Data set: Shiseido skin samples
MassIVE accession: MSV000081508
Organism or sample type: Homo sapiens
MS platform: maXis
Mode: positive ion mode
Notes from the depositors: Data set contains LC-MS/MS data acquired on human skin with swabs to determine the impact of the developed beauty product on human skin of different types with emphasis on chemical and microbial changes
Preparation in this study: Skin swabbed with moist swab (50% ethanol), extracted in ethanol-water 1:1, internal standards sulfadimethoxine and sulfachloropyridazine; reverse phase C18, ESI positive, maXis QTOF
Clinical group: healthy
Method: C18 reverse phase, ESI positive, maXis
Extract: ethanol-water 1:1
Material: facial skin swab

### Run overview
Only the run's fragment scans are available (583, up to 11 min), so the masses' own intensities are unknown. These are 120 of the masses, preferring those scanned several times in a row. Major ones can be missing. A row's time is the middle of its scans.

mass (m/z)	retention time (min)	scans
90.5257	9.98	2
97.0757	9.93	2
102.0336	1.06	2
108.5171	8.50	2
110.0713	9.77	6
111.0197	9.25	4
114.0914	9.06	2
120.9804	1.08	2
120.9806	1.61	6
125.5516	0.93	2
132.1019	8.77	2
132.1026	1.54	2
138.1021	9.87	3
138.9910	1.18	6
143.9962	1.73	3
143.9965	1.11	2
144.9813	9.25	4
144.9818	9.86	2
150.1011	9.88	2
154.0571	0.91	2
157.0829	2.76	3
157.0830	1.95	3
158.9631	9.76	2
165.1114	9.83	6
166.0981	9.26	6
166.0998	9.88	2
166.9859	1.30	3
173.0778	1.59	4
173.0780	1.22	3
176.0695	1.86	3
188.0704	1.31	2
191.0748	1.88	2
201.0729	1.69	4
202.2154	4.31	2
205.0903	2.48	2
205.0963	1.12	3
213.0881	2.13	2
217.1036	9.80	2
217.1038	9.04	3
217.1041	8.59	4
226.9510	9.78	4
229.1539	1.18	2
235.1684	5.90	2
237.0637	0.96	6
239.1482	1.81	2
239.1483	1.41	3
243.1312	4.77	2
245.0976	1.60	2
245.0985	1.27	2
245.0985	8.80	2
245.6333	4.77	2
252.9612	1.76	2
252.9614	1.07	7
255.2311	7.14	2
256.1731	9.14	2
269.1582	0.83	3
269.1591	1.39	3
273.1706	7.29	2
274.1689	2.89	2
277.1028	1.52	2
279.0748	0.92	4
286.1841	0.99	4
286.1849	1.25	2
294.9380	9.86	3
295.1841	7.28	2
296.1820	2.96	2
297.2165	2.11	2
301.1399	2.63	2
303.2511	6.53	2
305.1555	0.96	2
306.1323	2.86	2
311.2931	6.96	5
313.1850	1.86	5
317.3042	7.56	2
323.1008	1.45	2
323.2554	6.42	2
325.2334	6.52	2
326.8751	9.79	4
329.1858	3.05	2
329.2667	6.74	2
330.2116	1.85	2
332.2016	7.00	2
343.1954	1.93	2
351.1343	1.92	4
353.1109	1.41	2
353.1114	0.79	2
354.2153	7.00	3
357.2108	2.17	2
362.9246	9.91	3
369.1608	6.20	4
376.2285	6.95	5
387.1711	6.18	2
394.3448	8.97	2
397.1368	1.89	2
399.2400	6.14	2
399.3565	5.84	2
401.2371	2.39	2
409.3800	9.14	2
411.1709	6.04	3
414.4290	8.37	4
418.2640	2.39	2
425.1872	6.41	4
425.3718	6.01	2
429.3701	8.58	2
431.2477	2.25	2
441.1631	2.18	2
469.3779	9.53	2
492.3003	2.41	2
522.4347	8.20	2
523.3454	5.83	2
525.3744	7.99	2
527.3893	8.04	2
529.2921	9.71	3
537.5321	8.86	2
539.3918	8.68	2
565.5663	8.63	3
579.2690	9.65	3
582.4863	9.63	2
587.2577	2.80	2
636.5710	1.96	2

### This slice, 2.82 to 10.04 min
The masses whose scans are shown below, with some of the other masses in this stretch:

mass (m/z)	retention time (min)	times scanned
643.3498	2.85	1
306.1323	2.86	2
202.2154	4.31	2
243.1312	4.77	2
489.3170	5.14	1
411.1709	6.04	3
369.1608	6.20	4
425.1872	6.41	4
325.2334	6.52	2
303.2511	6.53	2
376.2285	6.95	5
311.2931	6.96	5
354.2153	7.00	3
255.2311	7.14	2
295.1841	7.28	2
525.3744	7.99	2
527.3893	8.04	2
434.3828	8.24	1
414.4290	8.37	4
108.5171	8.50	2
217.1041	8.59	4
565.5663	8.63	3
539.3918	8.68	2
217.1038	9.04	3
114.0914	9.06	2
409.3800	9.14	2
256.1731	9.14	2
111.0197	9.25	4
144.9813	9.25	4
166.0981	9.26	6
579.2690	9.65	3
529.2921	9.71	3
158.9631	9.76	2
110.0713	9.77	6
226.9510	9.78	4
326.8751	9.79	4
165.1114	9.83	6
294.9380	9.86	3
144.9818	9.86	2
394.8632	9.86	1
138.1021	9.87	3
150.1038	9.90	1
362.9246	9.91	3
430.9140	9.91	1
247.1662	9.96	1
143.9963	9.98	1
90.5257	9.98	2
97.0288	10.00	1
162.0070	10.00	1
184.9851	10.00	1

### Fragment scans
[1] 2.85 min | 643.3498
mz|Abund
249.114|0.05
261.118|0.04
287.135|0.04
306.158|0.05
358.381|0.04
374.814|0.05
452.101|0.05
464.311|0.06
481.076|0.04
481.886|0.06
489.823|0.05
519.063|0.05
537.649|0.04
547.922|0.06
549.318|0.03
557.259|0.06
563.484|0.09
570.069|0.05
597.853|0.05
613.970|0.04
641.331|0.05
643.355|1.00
Tentative composition C27H56NaO15+. This ion alone may not settle the call.

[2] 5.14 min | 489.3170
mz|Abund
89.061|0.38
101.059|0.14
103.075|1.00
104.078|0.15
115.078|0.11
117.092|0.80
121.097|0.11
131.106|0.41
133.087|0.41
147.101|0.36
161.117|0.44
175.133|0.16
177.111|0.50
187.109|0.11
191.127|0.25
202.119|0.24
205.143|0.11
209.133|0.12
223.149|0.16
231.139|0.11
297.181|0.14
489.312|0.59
Small ions: 89.061 C4H9O2+. Often a marker: 89.061 (polyethylene glycol unit); isomers are possible. Formula candidates: C24H45N2O8+ 0.12. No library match.

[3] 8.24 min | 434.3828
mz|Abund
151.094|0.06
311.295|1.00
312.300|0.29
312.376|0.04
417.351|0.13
Ion formula C24H52NO5+; adduct and structure open. Much of the strong signal is not assigned to this ion.

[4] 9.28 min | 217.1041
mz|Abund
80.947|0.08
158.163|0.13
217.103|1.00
Reads as inorganic or metal-containing ion. This scan alone may not settle the call.

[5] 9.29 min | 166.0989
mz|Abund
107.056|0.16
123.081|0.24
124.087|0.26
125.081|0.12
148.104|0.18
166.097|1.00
Ion formula C8H12N3O+; adduct and structure open. This scan alone may not settle the call.

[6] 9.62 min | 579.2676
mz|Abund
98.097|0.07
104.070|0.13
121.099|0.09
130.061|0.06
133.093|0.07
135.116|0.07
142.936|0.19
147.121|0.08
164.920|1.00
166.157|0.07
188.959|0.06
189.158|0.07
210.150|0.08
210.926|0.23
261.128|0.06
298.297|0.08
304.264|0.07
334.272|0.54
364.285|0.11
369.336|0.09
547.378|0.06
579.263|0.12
Small ions: 104.070 C4H10NO2+, 98.097 C6H12N+. Formula: undetermined. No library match.

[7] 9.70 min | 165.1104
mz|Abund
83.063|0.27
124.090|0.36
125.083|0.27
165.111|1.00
Tentative composition C6H14N4Na+. This scan alone may not settle the call.

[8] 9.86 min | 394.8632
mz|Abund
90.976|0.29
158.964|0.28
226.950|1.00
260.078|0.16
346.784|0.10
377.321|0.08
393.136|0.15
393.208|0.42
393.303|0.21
Reads as inorganic or metal-containing ion.

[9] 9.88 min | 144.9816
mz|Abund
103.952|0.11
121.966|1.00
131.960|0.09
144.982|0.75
Reads as inorganic or metal-containing ion.

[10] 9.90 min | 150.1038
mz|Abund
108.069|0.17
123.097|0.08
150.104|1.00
Ion C8H12N3+, likely [M+H]+ of C8H11N3; structure open. This scan alone may not settle the call.
Candidates for C8H11N3 [M+H]+, with the chance of each:
  2-methyl-3aH-pyrazolo[1,5-a]pyridin-1-amine, CC1=CC2C=CC=CN2N1N (0.11)
  2,3-dihydro-1H-indole-5,7-diamine, Nc1cc(N)c2c(c1)CCN2 (0.04)
  1,2,3,4-tetrahydroquinoxalin-6-amine, Nc1ccc2c(c1)NCCN2 (0.04)
  not listed (0.81)

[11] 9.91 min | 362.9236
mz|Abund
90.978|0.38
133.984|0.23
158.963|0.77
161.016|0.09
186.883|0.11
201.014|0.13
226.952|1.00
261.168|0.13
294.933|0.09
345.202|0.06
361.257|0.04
Reads as salt cluster ion.

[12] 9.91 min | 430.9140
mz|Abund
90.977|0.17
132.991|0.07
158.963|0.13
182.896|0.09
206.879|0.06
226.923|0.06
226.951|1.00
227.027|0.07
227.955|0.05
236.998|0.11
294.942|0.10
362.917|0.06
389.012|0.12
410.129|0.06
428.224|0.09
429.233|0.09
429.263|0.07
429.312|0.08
Reads as salt cluster ion.

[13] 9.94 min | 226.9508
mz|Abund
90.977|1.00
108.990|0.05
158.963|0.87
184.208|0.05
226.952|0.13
Reads as salt cluster ion.

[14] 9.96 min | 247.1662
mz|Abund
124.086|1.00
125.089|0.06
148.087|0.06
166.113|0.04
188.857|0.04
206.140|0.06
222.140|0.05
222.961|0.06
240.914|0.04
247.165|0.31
Tentative composition C12H19N6+. This scan alone may not settle the call.
Annotated peaks:
  247.165 precursor
  206.140 C10H16N5+
  148.087 C8H10N3+
  124.086 C6H10N3+

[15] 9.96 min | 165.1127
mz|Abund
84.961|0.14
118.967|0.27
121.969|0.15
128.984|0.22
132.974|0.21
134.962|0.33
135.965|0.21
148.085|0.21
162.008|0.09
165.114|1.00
Tentative composition C8H13N4+. This scan alone may not settle the call.

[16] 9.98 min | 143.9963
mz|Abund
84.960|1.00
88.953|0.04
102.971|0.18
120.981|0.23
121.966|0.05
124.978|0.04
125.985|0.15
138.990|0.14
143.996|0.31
Reads as inorganic or metal-containing ion.

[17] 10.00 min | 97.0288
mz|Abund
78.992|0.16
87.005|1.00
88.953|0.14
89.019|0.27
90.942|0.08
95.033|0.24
Tentative composition C5H5O2+. This scan alone may not settle the call. Much of the strong signal is not assigned to this ion.

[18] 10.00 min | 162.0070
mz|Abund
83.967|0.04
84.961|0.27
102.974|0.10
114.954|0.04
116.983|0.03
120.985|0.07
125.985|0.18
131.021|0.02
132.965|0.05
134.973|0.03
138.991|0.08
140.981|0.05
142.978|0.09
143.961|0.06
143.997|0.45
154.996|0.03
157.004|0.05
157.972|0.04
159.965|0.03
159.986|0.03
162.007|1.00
Reads as inorganic or metal-containing ion.

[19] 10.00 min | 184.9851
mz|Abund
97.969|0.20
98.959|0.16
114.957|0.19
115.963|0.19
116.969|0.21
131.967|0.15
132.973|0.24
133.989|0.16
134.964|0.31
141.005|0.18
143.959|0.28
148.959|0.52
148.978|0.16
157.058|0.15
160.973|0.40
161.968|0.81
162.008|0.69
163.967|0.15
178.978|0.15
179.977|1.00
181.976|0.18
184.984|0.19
Reads as inorganic or metal-containing ion. This scan alone may not settle the call.

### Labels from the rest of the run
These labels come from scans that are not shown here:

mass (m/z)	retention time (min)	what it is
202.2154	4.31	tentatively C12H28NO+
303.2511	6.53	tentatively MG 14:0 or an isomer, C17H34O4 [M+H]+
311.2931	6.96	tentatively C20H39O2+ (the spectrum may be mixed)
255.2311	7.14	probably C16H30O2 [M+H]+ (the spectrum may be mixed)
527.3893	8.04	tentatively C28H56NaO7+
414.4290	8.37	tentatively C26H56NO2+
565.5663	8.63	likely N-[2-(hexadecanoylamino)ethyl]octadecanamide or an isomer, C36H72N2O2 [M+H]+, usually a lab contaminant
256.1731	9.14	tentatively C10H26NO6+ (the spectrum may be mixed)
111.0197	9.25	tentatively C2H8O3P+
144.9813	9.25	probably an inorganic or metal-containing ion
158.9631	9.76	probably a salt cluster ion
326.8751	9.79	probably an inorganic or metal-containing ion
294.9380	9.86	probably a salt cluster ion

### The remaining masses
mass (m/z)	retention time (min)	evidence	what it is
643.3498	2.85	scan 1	tentatively C27H56NaO15+
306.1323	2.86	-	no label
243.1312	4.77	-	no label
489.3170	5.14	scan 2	no label
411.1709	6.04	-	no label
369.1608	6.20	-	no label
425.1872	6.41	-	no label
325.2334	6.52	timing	probably [M+Na]+ of the molecule that gives 303.2511 (tentatively MG 14:0 or an isomer)
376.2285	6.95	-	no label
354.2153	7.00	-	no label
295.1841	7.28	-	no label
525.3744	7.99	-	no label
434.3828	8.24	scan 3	probably C24H52NO5+ (the spectrum may be mixed)
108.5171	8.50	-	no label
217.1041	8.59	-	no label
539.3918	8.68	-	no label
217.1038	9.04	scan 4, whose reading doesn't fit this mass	no label
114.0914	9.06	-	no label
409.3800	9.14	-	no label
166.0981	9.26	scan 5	probably C8H12N3O+
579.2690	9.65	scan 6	no label
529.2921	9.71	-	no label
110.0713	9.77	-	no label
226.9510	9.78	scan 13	probably a salt cluster ion
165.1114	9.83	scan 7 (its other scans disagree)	tentatively C6H14N4Na+
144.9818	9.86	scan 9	probably an inorganic or metal-containing ion
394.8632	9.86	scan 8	probably an inorganic or metal-containing ion
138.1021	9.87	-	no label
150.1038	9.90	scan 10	probably C8H11N3 [M+H]+
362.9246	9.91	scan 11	probably a salt cluster ion
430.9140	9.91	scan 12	probably a salt cluster ion
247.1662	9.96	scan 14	tentatively C12H19N6+
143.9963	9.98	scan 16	probably an inorganic or metal-containing ion
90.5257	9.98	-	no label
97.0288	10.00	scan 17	tentatively C5H5O2+ (the spectrum may be mixed)
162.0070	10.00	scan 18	probably an inorganic or metal-containing ion
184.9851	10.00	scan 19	probably an inorganic or metal-containing ion

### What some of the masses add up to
- At 6.53 min, 2 masses probably come from one molecule, tentatively MG 14:0 or an isomer (C17H34O4): 303.2511 [M+H]+ and 325.2334 [M+Na]+.